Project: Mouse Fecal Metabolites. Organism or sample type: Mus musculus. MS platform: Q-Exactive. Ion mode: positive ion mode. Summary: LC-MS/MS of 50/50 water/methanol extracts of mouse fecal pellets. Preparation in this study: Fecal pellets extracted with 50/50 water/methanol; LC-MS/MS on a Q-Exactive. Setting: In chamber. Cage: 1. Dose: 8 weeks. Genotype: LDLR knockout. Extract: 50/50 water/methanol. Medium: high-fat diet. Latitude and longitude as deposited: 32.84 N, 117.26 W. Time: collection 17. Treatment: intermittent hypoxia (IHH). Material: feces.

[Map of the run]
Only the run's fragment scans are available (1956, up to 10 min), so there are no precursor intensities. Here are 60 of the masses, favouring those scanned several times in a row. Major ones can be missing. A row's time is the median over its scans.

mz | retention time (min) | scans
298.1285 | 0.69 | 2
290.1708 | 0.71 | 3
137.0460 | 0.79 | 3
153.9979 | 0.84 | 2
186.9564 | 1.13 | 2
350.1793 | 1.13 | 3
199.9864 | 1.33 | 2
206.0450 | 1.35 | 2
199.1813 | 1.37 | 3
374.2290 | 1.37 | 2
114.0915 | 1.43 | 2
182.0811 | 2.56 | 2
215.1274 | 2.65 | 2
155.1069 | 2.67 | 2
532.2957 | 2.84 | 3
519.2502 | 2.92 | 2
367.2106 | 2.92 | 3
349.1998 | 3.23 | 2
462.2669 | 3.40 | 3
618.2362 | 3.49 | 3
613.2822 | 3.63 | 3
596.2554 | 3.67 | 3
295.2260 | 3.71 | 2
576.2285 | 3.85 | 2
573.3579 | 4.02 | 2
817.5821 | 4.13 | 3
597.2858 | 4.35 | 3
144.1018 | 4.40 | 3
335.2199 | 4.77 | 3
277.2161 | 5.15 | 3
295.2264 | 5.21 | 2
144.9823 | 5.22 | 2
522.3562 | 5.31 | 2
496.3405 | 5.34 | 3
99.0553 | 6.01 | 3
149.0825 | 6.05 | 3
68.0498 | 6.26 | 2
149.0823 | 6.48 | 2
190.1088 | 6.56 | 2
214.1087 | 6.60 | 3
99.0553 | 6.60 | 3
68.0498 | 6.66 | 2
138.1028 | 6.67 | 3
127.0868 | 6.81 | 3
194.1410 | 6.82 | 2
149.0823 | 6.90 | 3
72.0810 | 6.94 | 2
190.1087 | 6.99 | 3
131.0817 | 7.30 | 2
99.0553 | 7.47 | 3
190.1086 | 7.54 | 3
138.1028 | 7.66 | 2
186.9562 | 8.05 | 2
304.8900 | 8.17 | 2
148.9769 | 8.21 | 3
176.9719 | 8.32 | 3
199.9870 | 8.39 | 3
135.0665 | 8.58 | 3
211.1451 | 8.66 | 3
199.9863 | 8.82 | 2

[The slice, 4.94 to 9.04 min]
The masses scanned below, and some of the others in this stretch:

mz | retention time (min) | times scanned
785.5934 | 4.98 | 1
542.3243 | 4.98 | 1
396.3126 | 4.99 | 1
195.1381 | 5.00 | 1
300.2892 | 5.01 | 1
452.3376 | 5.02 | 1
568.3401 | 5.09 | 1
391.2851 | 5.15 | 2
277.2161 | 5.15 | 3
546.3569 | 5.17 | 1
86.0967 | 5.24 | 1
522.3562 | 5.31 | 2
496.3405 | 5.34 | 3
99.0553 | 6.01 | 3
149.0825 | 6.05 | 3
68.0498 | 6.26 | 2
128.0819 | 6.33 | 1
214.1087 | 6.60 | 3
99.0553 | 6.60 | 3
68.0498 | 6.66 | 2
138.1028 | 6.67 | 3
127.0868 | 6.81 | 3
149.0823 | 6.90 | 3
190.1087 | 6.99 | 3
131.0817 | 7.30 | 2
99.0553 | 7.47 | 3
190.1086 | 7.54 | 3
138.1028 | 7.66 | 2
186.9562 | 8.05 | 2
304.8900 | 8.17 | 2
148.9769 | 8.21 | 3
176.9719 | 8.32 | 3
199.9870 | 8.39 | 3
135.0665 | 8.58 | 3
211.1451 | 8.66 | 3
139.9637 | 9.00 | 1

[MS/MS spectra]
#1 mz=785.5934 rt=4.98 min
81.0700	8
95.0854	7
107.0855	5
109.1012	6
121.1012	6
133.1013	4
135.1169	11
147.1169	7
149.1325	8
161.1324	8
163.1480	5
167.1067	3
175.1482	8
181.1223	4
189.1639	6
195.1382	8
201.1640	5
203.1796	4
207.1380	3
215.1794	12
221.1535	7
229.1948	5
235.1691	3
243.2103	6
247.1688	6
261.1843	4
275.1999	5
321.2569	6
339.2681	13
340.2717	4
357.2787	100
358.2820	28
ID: Composition C48H81O8+; not identified further. Class: Steroids and steroid derivatives.
Peak formulas, by exact mass: m/z 81.0700 C6H9+ | m/z 95.0854 C7H11+ | m/z 107.0855 C8H11+ | m/z 109.1012 C8H13+ | m/z 121.1012 C9H13+ | m/z 133.1013 C10H13+ | m/z 135.1169 C10H15+ | m/z 147.1169 C11H15+ | m/z 149.1325 C11H17+ | m/z 161.1324 C12H17+ | m/z 163.1480 C12H19+ | m/z 175.1482 C13H19+ | m/z 181.1223 C11H17O2+ | m/z 189.1639 C14H21+ | m/z 195.1382 C12H19O2+ | m/z 201.1640 C15H21+ | m/z 215.1794 C16H23+ | m/z 221.1535 C14H21O2+ | m/z 229.1948 C17H25+ | m/z 243.2103 C18H27+ | m/z 247.1688 C16H23O2+ | m/z 261.1843 C17H25O2+ | m/z 275.1999 C18H27O2+ | m/z 321.2569 C24H33+ | m/z 339.2681 C24H35O+ | m/z 357.2787 C24H37O2+

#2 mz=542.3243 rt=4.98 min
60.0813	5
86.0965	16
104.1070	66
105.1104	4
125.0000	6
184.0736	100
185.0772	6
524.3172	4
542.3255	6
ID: lysophosphatidylcholine; LPC 20:5; C28H48NO7P; [M+H]+. Double-bond position and branching are not determined.
Peak formulas, by exact mass: m/z 60.0813 C3H10N+ | m/z 86.0965 C5H12N+ | m/z 104.1070 C5H14NO+ | m/z 125.0000 C2H6O4P+ | m/z 184.0736 C5H15NO4P+ | m/z 542.3255 precursor

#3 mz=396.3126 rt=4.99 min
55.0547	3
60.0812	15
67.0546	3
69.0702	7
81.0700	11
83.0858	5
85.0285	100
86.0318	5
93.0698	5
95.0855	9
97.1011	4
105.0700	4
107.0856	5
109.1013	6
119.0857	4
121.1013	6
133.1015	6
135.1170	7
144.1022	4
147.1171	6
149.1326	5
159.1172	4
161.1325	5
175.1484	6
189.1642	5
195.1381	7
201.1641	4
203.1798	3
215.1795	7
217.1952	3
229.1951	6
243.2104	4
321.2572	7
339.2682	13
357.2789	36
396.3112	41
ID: Composition C23H42NO4+; not identified further.
Peak formulas, by exact mass: m/z 60.0812 C3H10N+ | m/z 69.0702 C5H9+ | m/z 81.0700 C6H9+ | m/z 83.0858 C6H11+ | m/z 85.0285 C4H5O2+ | m/z 93.0698 C7H9+ | m/z 95.0855 C7H11+ | m/z 107.0856 C8H11+ | m/z 109.1013 C8H13+ | m/z 119.0857 C9H11+ | m/z 121.1013 C9H13+ | m/z 133.1015 C10H13+ | m/z 135.1170 C10H15+ | m/z 144.1022 C7H14NO2+ | m/z 147.1171 C11H15+ | m/z 149.1326 C11H17+ | m/z 161.1325 C12H17+ | m/z 175.1484 C13H19+ | m/z 189.1642 C14H21+ | m/z 195.1381 C12H19O2+ | m/z 215.1795 C16H23+ | m/z 396.3112 precursor

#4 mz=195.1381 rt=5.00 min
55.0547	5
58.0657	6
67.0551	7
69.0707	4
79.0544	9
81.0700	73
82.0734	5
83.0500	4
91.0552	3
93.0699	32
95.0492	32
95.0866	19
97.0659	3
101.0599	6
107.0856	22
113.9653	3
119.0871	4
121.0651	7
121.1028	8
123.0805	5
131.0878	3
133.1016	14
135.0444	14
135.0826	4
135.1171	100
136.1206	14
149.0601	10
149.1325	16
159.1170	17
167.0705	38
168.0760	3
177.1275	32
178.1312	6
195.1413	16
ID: Composition C12H19O2+; not identified further.
Peak formulas, by exact mass: m/z 55.0547 C4H7+ | m/z 67.0551 C5H7+ | m/z 69.0707 C5H9+ | m/z 79.0544 C6H7+ | m/z 81.0700 C6H9+ | m/z 83.0500 C5H7O+ | m/z 93.0699 C7H9+ | m/z 95.0492 C6H7O+ | m/z 95.0866 C7H11+ | m/z 101.0599 C5H9O2+ (C7H10 lost) | m/z 107.0856 C8H11+ (C4H8O2 lost) | m/z 121.0651 C8H9O+ (C4H10O lost) | m/z 123.0805 C8H11O+ (C4H8O lost) | m/z 133.1016 C10H13+ (C2H6O2 lost) | m/z 135.1171 C10H15+ (C2H4O2 lost) | m/z 149.1325 C11H17+ (CH2O2 lost) | m/z 159.1170 C12H15+ (2 H2O lost) | m/z 177.1275 C12H17O+ (H2O lost)

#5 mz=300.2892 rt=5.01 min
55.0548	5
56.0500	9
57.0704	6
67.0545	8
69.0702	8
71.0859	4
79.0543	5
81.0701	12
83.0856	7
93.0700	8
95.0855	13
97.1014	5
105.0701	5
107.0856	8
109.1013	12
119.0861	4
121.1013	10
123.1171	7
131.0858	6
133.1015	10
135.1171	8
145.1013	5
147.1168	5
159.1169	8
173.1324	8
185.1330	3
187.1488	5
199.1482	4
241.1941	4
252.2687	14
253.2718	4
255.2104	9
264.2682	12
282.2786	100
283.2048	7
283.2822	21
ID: C18H38NO2+; most likely C18H37NO2 as [M+H]+. No structure assigned.
Peak formulas, by exact mass: m/z 55.0548 C4H7+ | m/z 56.0500 C3H6N+ | m/z 57.0704 C4H9+ | m/z 67.0545 C5H7+ | m/z 69.0702 C5H9+ | m/z 71.0859 C5H11+ | m/z 79.0543 C6H7+ | m/z 81.0701 C6H9+ | m/z 83.0856 C6H11+ | m/z 93.0700 C7H9+ | m/z 95.0855 C7H11+ | m/z 97.1014 C7H13+ | m/z 105.0701 C8H9+ | m/z 107.0856 C8H11+ | m/z 109.1013 C8H13+ | m/z 121.1013 C9H13+ | m/z 123.1171 C9H15+ | m/z 133.1015 C10H13+ | m/z 135.1171 C10H15+ | m/z 147.1168 C11H15+ | m/z 252.2687 C17H34N+ (CH4O2 lost) | m/z 264.2682 C18H34N+ (2 H2O lost) | m/z 282.2786 C18H36NO+ (H2O lost)
Ranked candidates for C18H37NO2 [M+H]+: 6-dodecyl-2-(hydroxymethyl)piperidin-3-ol, CCCCCCCCCCCCC1CCC(O)C(CO)N1 0.06 | 6-tetradecyl-1,3-oxazinan-5-ol, CCCCCCCCCCCCCCC1OCNCC1O 0.04 | 1-[(2S,3R)-3-(hydroxymethyl)aziridin-2-yl]pentadecan-1-ol, CCCCCCCCCCCCCCC(O)C1NC1CO 0.03 | none of these 0.87

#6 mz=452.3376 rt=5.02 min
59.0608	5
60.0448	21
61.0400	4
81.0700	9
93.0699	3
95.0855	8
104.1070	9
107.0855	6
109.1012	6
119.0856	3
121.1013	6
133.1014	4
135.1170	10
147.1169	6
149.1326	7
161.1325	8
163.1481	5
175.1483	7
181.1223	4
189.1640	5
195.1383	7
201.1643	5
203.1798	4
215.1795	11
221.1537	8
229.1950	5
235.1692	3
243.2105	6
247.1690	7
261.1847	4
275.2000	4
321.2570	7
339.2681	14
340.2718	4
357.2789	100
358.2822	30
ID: Composition C26H46NO5+; not identified further.
Peak formulas, by exact mass: m/z 81.0700 C6H9+ | m/z 95.0855 C7H11+ | m/z 107.0855 C8H11+ | m/z 109.1012 C8H13+ | m/z 121.1013 C9H13+ | m/z 135.1170 C10H15+ | m/z 147.1169 C11H15+ | m/z 149.1326 C11H17+ | m/z 161.1325 C12H17+ | m/z 163.1481 C12H19+ | m/z 175.1483 C13H19+ | m/z 189.1640 C14H21+ | m/z 195.1383 C12H19O2+ | m/z 201.1643 C15H21+ | m/z 215.1795 C16H23+ | m/z 221.1537 C14H21O2+ | m/z 229.1950 C17H25+ | m/z 243.2105 C18H27+ | m/z 247.1690 C16H23O2+ | m/z 261.1847 C17H25O2+ | m/z 275.2000 C18H27O2+ | m/z 321.2570 C24H33+ | m/z 339.2681 C24H35O+ | m/z 357.2789 C24H37O2+

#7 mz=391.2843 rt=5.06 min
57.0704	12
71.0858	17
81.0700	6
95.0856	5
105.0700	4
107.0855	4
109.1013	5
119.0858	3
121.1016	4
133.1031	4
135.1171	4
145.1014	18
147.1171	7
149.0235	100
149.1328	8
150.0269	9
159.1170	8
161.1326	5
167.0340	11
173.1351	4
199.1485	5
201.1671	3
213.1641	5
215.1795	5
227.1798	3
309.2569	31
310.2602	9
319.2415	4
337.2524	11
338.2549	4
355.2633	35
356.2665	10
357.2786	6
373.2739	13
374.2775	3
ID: Composition C24H39O4+; not identified further.
Peak formulas, by exact mass: m/z 57.0704 C4H9+ | m/z 71.0858 C5H11+ | m/z 81.0700 C6H9+ | m/z 95.0856 C7H11+ | m/z 107.0855 C8H11+ | m/z 109.1013 C8H13+ | m/z 121.1016 C9H13+ | m/z 135.1171 C10H15+ | m/z 145.1014 C11H13+ | m/z 147.1171 C11H15+ | m/z 149.0235 C8H5O3+ | m/z 149.1328 C11H17+ | m/z 159.1170 C12H15+ | m/z 161.1326 C12H17+ | m/z 167.0340 C8H7O4+ | m/z 199.1485 C15H19+ | m/z 213.1641 C16H21+ | m/z 215.1795 C16H23+ | m/z 309.2569 C23H33+ | m/z 319.2415 C24H31+ | m/z 337.2524 C24H33O+ (3 H2O lost) | m/z 355.2633 C24H35O2+ (2 H2O lost) | m/z 373.2739 C24H37O3+ (H2O lost)

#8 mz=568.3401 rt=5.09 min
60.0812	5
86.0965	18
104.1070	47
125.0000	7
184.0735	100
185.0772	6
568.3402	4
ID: LPC 22:6, C30H50NO7P, [M+H]+; lysophosphatidylcholine by its class-specific fragments.
Peak formulas, by exact mass: m/z 60.0812 C3H10N+ | m/z 86.0965 C5H12N+ | m/z 104.1070 C5H14NO+ | m/z 125.0000 C2H6O4P+ | m/z 184.0735 C5H15NO4P+ | m/z 568.3402 precursor

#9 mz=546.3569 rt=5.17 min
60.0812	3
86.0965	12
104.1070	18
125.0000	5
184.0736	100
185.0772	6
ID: lysophosphatidylcholine; LPC 20:3; C28H52NO7P; [M+H]+. The chain is known only by its carbons and double bonds.
Peak formulas, by exact mass: m/z 86.0965 C5H12N+ | m/z 104.1070 C5H14NO+ | m/z 125.0000 C2H6O4P+ | m/z 184.0736 C5H15NO4P+

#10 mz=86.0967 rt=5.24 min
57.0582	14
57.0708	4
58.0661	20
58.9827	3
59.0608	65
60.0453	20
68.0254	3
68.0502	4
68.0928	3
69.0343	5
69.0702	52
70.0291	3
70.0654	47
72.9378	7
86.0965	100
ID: C5H12N+; most likely C5H11N as [M+H]+. No structure assigned.
Peak formulas, by exact mass: m/z 57.0708 C4H9+ (CH3N lost) | m/z 58.0661 C3H8N+ (C2H4 lost) | m/z 69.0702 C5H9+ (NH3 lost) | m/z 70.0654 C4H8N+ (CH4 lost) | m/z 86.0965 precursor
Ranked candidates for C5H11N [M+H]+: Cyclopentylamine, NC1CCCC1 0.21 | Piperidine, C1CCNCC1 0.11 | none of these 0.68

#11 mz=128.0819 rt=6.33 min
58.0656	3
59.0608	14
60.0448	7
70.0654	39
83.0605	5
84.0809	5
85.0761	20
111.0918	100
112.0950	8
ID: Best ion formula, uncertain: C5H10N3O+. Much of the strong signal is not assigned to this ion.

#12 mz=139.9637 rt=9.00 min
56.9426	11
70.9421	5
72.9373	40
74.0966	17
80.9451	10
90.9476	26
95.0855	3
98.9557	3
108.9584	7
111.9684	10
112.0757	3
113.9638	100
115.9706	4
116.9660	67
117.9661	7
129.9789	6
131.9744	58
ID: Likely inorganic or metal-containing ion.

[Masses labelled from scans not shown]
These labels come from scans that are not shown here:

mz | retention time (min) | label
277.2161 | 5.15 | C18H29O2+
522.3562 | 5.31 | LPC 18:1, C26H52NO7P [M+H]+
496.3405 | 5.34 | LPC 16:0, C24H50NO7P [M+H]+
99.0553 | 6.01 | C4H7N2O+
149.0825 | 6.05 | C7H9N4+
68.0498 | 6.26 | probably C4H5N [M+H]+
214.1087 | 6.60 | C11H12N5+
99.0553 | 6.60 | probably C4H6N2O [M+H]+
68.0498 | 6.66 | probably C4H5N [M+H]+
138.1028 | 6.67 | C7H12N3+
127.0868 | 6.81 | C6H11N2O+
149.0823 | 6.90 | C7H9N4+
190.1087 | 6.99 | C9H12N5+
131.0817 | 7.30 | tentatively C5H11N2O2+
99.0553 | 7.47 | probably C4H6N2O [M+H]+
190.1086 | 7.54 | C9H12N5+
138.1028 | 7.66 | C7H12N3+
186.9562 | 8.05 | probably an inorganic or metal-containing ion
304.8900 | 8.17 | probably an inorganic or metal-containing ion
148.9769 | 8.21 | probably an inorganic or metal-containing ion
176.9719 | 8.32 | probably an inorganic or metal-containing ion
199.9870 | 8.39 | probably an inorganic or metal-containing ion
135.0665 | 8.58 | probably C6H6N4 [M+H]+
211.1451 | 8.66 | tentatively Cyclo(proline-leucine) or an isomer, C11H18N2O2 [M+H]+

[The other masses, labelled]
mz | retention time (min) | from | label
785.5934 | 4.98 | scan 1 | C48H81O8+
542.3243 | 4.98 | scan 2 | LPC 20:5, C28H48NO7P [M+H]+
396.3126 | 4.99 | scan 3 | C23H42NO4+
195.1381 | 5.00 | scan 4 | C12H19O2+
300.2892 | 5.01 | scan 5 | probably C18H37NO2 [M+H]+
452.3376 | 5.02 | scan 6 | C26H46NO5+
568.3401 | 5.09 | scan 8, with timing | LPC 22:6, C30H50NO7P [M+H]+, though it may just be [M+Na]+ of the molecule that gives 546.3569 (LPC 20:3)
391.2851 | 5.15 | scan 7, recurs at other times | C24H39O4+ (perhaps background, or a peak's tail)
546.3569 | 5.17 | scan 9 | LPC 20:3, C28H52NO7P [M+H]+
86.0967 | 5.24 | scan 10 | probably C5H11N [M+H]+
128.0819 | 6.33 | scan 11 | tentatively C5H10N3O+ (the spectrum may be mixed)
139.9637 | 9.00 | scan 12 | probably an inorganic or metal-containing ion